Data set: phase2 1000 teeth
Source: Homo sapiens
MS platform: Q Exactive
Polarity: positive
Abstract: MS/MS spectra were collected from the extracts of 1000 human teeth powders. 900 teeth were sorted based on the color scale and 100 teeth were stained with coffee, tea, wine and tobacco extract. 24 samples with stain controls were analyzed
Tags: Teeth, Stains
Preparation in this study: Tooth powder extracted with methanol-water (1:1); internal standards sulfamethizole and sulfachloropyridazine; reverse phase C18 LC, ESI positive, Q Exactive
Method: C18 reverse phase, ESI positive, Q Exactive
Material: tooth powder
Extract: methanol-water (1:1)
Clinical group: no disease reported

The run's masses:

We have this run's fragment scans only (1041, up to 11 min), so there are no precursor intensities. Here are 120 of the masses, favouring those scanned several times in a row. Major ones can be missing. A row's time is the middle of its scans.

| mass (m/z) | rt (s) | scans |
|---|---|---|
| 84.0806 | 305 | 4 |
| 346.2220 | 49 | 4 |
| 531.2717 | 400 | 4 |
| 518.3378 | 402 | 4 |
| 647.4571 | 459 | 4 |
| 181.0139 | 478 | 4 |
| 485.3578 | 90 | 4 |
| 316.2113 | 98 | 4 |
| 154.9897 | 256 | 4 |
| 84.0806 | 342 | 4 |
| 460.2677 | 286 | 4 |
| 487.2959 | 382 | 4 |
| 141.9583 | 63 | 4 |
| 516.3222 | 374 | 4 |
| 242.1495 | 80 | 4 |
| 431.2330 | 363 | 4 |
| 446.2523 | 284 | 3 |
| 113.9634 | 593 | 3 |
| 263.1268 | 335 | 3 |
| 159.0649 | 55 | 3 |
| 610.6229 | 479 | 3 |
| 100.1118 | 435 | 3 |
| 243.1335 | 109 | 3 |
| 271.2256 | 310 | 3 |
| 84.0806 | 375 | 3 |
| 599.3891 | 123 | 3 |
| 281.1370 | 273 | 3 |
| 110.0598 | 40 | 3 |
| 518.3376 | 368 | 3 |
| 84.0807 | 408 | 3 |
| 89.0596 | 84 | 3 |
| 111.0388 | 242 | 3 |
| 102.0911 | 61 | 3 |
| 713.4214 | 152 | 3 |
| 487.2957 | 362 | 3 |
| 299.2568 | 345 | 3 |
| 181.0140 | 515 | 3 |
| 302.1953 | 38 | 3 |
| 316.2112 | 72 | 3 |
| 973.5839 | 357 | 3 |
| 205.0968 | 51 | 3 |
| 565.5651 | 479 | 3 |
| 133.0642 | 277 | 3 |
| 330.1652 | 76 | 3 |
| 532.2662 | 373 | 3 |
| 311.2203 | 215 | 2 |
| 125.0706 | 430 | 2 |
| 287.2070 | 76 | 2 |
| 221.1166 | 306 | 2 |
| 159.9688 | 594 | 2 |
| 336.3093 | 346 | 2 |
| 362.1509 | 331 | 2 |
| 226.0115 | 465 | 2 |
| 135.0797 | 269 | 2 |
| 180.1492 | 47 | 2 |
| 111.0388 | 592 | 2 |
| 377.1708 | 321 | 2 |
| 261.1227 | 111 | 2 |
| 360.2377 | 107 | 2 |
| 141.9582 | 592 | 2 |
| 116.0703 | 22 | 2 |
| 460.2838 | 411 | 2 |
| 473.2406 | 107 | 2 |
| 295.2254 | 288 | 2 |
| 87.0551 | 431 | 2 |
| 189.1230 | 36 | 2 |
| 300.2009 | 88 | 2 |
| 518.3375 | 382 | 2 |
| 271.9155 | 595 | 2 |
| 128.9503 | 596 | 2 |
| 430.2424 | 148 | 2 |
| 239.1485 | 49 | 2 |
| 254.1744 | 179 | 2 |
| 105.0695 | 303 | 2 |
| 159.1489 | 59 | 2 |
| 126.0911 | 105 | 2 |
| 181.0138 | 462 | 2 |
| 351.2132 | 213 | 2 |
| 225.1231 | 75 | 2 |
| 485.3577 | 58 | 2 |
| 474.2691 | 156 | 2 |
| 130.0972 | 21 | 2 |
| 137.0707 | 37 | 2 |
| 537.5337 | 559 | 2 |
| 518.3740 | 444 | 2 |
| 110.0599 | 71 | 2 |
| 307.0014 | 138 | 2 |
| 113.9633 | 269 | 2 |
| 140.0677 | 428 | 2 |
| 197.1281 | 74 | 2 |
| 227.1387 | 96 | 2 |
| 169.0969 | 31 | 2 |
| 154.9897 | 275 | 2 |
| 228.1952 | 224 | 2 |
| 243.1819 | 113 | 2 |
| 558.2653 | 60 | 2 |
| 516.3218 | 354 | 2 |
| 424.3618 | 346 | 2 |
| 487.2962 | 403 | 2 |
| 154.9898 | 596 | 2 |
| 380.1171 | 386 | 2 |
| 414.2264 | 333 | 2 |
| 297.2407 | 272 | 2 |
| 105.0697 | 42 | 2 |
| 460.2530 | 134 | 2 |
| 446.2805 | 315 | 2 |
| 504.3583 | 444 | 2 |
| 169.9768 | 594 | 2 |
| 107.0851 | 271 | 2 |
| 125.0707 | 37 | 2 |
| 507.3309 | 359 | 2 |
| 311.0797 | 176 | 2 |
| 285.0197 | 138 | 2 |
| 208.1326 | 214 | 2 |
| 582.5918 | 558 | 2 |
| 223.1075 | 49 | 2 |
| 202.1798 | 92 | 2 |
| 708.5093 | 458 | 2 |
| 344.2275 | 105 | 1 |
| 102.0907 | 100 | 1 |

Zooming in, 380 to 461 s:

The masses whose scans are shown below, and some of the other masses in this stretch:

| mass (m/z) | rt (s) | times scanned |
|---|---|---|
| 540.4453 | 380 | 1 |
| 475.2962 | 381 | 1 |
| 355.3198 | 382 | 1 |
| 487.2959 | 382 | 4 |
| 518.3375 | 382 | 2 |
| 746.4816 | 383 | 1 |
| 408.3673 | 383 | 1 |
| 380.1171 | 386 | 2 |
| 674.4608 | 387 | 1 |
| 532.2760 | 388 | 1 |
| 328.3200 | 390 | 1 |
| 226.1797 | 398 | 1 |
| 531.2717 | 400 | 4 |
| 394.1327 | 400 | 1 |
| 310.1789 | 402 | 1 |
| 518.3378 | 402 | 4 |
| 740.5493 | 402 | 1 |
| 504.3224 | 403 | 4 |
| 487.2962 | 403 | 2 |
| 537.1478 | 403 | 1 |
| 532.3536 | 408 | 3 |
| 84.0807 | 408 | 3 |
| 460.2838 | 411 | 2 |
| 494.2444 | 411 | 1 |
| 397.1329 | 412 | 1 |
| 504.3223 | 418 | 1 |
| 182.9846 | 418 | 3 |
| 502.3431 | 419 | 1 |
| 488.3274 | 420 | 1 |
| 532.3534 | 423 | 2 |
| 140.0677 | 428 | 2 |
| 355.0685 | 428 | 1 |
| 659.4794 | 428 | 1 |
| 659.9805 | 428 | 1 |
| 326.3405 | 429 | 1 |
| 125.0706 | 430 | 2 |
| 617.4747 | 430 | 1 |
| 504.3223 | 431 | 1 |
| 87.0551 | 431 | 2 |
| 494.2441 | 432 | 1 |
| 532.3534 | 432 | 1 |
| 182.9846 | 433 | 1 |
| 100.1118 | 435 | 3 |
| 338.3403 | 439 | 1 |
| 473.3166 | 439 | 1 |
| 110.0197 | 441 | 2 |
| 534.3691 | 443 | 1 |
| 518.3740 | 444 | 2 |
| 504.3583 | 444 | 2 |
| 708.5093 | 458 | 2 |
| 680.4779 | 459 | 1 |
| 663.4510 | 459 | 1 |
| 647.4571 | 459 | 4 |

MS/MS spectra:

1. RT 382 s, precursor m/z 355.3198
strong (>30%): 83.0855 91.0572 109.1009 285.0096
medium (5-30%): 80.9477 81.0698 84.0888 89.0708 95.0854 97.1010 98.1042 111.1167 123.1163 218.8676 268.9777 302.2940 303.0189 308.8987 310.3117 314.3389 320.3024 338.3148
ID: Tentative composition C22H43O3+.

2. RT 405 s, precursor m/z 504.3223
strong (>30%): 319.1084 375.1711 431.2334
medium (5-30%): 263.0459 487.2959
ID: Tentatively CC(C)(C)c1cc2c(c(C(C)(C)C)c1)OP(=O)(O)Oc1c(cc(C(C)(C)C)cc1C(C)(C)C)C2 (C29H43O4P, [M+NH4]+).
Peaks:
m/z 263.0459 C13H12O4P+
m/z 319.1084 C17H20O4P+ loss of C12H27N
m/z 375.1711 C21H28O4P+ loss of C8H19N
m/z 431.2334 C25H36O4P+ loss of C4H11N
m/z 487.2959 C29H44O4P+ loss of NH3
Structure candidates for C29H43O4P [M+NH4]+, most likely first:
CC(C)(C)c1cc2c(c(C(C)(C)C)c1)OP(=O)(O)Oc1c(cc(C(C)(C)C)cc1C(C)(C)C)C2 0.63
not listed 0.37

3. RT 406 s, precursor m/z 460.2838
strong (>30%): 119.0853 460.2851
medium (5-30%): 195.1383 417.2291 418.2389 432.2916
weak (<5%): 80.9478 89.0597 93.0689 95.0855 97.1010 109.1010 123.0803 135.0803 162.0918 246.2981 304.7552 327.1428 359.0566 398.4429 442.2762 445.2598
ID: Tentative composition C30H38NO3+. A better scan would help confirm this.
Peaks:
m/z 95.0855 C7H11+
m/z 97.1010 C7H13+
m/z 119.0853 C9H11+
m/z 135.0803 C9H11O+
m/z 162.0918 C10H12NO+
m/z 195.1383 C12H19O2+
m/z 417.2291 C27H31NO3+•
m/z 418.2389 C27H32NO3+ loss of C3H6
m/z 445.2598 C29H35NO3+•
m/z 460.2851 precursor

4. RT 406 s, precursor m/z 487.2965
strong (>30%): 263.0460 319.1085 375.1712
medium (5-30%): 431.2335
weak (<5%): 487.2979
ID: Tentatively CC(C)(C)c1cc2c(c(C(C)(C)C)c1)OP(=O)(O)Oc1c(cc(C(C)(C)C)cc1C(C)(C)C)C2 (C29H43O4P, [M+H]+). Likely class: Organic phosphoric acids and derivatives.
Peaks:
m/z 263.0460 C13H12O4P+
m/z 319.1085 C17H20O4P+ loss of C12H24
m/z 375.1712 C21H28O4P+ loss of C8H16
m/z 431.2335 C25H36O4P+ loss of C4H8
m/z 487.2979 precursor
Structure candidates for C29H43O4P [M+H]+, most likely first:
CC(C)(C)c1cc2c(c(C(C)(C)C)c1)OP(=O)(O)Oc1c(cc(C(C)(C)C)cc1C(C)(C)C)C2 0.54
CC(C)(C)c1ccc2c(C(C)(C)C)c1Cc1c(C(C)(C)C)ccc(c1C(C)(C)C)OP(=O)(O)O2 0.04
COP1(=O)Oc2c(cc(C(C)(C)C)cc2C(C)(C)C)-c2cc(C(C)(C)C)cc(C(C)(C)C)c2O1 0.04
CC(C)(C)c1cc2c(c(C(C)(C)C)c1)Cc1c(cc(C(C)(C)C)cc1C(C)(C)C)OP(=O)(O)O2 0.04
not listed 0.34

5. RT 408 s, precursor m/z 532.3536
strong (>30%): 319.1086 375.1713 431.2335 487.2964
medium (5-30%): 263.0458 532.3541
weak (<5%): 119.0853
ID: Tentative composition C31H48NO6+. What was isolated is the M+2 isotope of that ion.

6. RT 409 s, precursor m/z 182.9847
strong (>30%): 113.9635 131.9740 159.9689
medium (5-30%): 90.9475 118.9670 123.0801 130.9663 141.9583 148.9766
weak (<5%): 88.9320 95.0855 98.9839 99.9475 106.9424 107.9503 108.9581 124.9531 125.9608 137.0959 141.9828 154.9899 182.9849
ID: Likely inorganic or metal-containing ion.

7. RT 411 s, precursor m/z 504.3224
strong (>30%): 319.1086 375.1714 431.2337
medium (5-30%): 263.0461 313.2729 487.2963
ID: Tentatively CC(C)(C)c1cc2c(c(C(C)(C)C)c1)OP(=O)(O)Oc1c(cc(C(C)(C)C)cc1C(C)(C)C)C2 (C29H43O4P, [M+NH4]+).
Peaks:
m/z 263.0461 C13H12O4P+
m/z 319.1086 C17H20O4P+ loss of C12H27N
m/z 375.1714 C21H28O4P+ loss of C8H19N
m/z 431.2337 C25H36O4P+ loss of C4H11N
m/z 487.2963 C29H44O4P+ loss of NH3
Structure candidates for C29H43O4P [M+NH4]+, most likely first:
CC(C)(C)c1cc2c(c(C(C)(C)C)c1)OP(=O)(O)Oc1c(cc(C(C)(C)C)cc1C(C)(C)C)C2 0.63
not listed 0.37

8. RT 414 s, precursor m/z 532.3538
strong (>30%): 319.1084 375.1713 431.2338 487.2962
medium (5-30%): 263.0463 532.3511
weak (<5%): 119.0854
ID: Tentative composition C31H48NO6+. What was isolated is the M+2 isotope of that ion.

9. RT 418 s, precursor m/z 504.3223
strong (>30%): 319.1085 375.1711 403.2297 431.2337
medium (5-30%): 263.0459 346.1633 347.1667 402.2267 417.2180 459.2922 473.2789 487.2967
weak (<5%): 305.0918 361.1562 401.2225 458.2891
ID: Tentatively CC(C)(C)c1cc2c(c(C(C)(C)C)c1)OP(=O)(O)Oc1c(cc(C(C)(C)C)cc1C(C)(C)C)C2 (C29H43O4P, [M+NH4]+). A better scan would help confirm this.
Peaks:
m/z 263.0459 C13H12O4P+
m/z 319.1085 C17H20O4P+ loss of C12H27N
m/z 361.1562 C20H26O4P+ loss of C9H21N
m/z 375.1711 C21H28O4P+ loss of C8H19N
m/z 417.2180 C24H34O4P+ loss of C5H13N
m/z 431.2337 C25H36O4P+ loss of C4H11N
m/z 473.2789 C28H42O4P+ loss of CH5N
m/z 487.2967 C29H44O4P+ loss of NH3
Structure candidates for C29H43O4P [M+NH4]+, most likely first:
CC(C)(C)c1cc2c(c(C(C)(C)C)c1)OP(=O)(O)Oc1c(cc(C(C)(C)C)cc1C(C)(C)C)C2 0.57
not listed 0.43

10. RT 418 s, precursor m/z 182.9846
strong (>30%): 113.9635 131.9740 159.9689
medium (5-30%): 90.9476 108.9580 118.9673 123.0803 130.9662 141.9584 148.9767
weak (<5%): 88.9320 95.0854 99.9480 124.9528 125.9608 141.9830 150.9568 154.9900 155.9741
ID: Likely inorganic or metal-containing ion.

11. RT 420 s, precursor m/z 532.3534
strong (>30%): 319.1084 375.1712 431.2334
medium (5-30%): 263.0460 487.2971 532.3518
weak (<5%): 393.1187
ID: Tentative composition C31H48NO6+. What was isolated is the M+2 isotope of that ion.

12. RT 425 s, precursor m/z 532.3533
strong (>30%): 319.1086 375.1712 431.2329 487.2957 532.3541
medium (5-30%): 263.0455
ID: Neutral losses: C2H7N to 487.2957. Candidate ion formulas, none certain: C31H51NO4P+, score 0.80. If right, neutral C31H50NO4P, [M+H]+. Under C31H51NO4P+: fragment formulas: 487.2957 C29H44O4P+, 431.2329 C25H36O4P+, 375.1712 C21H28O4P+, 319.1086 C17H20O4P+, 263.0455 C13H12O4P+. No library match.

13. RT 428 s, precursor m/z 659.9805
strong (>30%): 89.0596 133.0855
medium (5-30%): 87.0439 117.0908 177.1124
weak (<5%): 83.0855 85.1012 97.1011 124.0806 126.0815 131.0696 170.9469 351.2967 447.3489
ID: Small ions: 89.0596 C4H9O2+, 87.0439 C4H7O2+. Often a marker: 89.0596 (polyethylene glycol unit); isomers are possible. Formula: undetermined. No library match.

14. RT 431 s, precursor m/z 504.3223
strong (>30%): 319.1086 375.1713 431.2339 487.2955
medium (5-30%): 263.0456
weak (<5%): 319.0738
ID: Tentatively CC(C)(C)c1cc2c(c(C(C)(C)C)c1)OP(=O)(O)Oc1c(cc(C(C)(C)C)cc1C(C)(C)C)C2 (C29H43O4P, [M+NH4]+).
Peaks:
m/z 263.0456 C13H12O4P+
m/z 319.1086 C17H20O4P+ loss of C12H27N
m/z 375.1713 C21H28O4P+ loss of C8H19N
m/z 431.2339 C25H36O4P+ loss of C4H11N
m/z 487.2955 C29H44O4P+ loss of NH3
Structure candidates for C29H43O4P [M+NH4]+, most likely first:
CC(C)(C)c1cc2c(c(C(C)(C)C)c1)OP(=O)(O)Oc1c(cc(C(C)(C)C)cc1C(C)(C)C)C2 0.63
not listed 0.37

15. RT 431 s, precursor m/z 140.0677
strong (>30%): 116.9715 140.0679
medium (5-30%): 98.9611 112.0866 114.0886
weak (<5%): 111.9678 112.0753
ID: Likely inorganic or metal-containing ion. A better scan would help confirm this.

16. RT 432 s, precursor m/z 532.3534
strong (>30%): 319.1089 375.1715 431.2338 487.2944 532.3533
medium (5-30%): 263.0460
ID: Neutral losses: C2H7N to 487.2944. Candidate ion formulas, none certain: C31H51NO4P+, score 0.29. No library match.

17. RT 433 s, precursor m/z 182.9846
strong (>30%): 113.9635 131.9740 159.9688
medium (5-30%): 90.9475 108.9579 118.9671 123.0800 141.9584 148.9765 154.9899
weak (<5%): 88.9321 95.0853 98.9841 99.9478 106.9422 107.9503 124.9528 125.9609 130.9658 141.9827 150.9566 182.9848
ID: Likely inorganic or metal-containing ion.

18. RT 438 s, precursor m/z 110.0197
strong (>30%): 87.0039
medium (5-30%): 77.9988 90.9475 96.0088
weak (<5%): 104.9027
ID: Likely inorganic or metal-containing ion. A better scan would help confirm this.

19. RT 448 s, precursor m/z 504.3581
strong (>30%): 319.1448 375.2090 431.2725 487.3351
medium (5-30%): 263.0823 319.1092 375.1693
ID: Composition C30H51NO3P+; not identified further. Another ion of the same compound would help confirm this.
Peaks:
m/z 263.0823 C14H16O3P+
m/z 319.1448 C18H24O3P+ loss of C12H27N
m/z 375.2090 C22H32O3P+ loss of C8H19N
m/z 431.2725 C26H40O3P+ loss of C4H11N
m/z 487.3351 C30H48O3P+ loss of NH3

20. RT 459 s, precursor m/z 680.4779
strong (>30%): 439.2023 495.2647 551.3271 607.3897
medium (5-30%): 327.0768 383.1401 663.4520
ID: Likely Tris(2,4-di-tert-butylphenyl)phosphate, CC(C)(C)c1ccc(OP(=O)(Oc2ccc(C(C)(C)C)cc2C(C)(C)C)Oc2ccc(C(C)(C)C)cc2C(C)(C)C)c(C(C)(C)C)c1 (C42H63O4P, [M+NH4]+).
Peaks:
m/z 327.0768 C18H16O4P+
m/z 383.1401 C22H24O4P+
m/z 439.2023 C26H32O4P+
m/z 495.2647 C30H40O4P+ loss of C12H27N
m/z 551.3271 C34H48O4P+ loss of C8H19N
m/z 607.3897 C38H56O4P+ loss of C4H11N
m/z 663.4520 C42H64O4P+ loss of NH3
Structure candidates for C42H63O4P [M+NH4]+, most likely first:
Tris(2,4-di-tert-butylphenyl)phosphate, CC(C)(C)c1ccc(OP(=O)(Oc2ccc(C(C)(C)C)cc2C(C)(C)C)Oc2ccc(C(C)(C)C)cc2C(C)(C)C)c(C(C)(C)C)c1 0.84
not listed 0.16

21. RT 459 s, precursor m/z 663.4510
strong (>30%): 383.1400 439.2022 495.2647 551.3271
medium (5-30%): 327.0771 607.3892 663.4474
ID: Comes out with scan 20, and together they fit one molecule, C42H63O4P, as [M+NH4]+ there and [M+H]+ here. The ion is then C42H64O4P+.
Peaks:
m/z 327.0771 C18H16O4P+
m/z 383.1400 C22H24O4P+
m/z 439.2022 C26H32O4P+
m/z 495.2647 C30H40O4P+ loss of C12H24
m/z 551.3271 C34H48O4P+ loss of C8H16
m/z 607.3892 C38H56O4P+ loss of C4H8
m/z 663.4474 precursor

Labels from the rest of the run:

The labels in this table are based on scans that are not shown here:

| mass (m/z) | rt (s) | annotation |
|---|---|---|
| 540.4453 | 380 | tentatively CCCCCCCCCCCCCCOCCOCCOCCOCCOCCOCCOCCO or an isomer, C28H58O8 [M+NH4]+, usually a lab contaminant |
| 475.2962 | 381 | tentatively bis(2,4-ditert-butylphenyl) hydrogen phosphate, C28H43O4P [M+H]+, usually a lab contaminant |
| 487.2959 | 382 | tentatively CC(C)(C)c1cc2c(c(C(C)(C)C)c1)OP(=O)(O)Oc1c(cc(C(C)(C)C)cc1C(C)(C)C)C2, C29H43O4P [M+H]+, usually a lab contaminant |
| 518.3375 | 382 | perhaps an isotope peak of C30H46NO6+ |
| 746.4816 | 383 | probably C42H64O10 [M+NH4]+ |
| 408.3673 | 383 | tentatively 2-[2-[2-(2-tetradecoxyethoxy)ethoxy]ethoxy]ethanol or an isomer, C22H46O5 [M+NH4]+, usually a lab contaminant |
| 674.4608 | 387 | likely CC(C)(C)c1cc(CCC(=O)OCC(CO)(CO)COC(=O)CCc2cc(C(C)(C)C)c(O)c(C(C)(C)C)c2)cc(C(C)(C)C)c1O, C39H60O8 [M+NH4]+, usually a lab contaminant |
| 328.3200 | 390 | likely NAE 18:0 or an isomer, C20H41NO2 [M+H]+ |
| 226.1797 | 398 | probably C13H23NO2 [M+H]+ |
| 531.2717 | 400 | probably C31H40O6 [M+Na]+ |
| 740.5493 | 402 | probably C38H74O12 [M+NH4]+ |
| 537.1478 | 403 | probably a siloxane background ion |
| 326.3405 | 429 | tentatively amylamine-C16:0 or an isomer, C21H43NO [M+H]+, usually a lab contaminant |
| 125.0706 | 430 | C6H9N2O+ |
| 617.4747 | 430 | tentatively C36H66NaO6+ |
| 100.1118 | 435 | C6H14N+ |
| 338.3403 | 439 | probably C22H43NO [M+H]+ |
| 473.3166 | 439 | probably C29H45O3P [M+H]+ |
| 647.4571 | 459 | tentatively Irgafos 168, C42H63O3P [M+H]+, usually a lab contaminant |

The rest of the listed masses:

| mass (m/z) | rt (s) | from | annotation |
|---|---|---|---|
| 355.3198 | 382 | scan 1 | tentatively C22H43O3+ |
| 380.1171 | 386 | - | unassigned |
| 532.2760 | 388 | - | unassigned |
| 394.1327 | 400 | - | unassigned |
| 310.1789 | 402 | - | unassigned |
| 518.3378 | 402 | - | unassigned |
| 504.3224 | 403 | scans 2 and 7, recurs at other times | tentatively CC(C)(C)c1cc2c(c(C(C)(C)C)c1)OP(=O)(O)Oc1c(cc(C(C)(C)C)cc1C(C)(C)C)C2, C29H43O4P [M+NH4]+, usually a lab contaminant (perhaps background, or a peak's tail) |
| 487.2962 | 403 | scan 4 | tentatively CC(C)(C)c1cc2c(c(C(C)(C)C)c1)OP(=O)(O)Oc1c(cc(C(C)(C)C)cc1C(C)(C)C)C2, C29H43O4P [M+H]+, usually a lab contaminant |
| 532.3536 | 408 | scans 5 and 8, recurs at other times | perhaps an isotope peak of C31H48NO6+ (perhaps background, or a peak's tail) |
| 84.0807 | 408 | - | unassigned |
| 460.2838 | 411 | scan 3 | tentatively C30H38NO3+ |
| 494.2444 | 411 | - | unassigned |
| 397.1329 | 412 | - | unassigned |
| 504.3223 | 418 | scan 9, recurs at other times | tentatively CC(C)(C)c1cc2c(c(C(C)(C)C)c1)OP(=O)(O)Oc1c(cc(C(C)(C)C)cc1C(C)(C)C)C2, C29H43O4P [M+NH4]+, usually a lab contaminant (perhaps background, or a peak's tail) |
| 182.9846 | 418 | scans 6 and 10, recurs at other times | probably an inorganic or metal-containing ion (perhaps background, or a peak's tail) |
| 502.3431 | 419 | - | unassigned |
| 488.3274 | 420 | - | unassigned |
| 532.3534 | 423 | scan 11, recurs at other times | perhaps an isotope peak of C31H48NO6+ (perhaps background, or a peak's tail) |
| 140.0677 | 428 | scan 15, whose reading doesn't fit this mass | unassigned |
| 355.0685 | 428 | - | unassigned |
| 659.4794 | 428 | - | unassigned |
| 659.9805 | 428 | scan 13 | unassigned |
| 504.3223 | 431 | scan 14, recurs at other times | tentatively CC(C)(C)c1cc2c(c(C(C)(C)C)c1)OP(=O)(O)Oc1c(cc(C(C)(C)C)cc1C(C)(C)C)C2, C29H43O4P [M+NH4]+, usually a lab contaminant (perhaps background, or a peak's tail) |
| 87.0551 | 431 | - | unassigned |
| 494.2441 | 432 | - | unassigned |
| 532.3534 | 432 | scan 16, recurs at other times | unassigned (perhaps background, or a peak's tail) |
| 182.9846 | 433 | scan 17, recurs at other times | probably an inorganic or metal-containing ion (perhaps background, or a peak's tail) |
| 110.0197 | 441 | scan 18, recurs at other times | probably an inorganic or metal-containing ion (perhaps background, or a peak's tail) |
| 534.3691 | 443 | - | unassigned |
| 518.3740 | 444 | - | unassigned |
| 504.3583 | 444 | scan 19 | probably C30H51NO3P+ |
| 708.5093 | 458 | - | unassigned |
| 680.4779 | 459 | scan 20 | likely Tris(2,4-di-tert-butylphenyl)phosphate, C42H63O4P [M+NH4]+, usually a lab contaminant |
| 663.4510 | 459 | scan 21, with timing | probably [M+H]+ of the molecule that gives 680.4779 (likely Tris(2,4-di-tert-butylphenyl)phosphate), usually a lab contaminant |

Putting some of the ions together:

- At 459 s, 2 masses probably come from one molecule, likely Tris(2,4-di-tert-butylphenyl)phosphate (C42H63O4P), usually a lab contaminant: 680.4779 [M+NH4]+ and 663.4510 [M+H]+.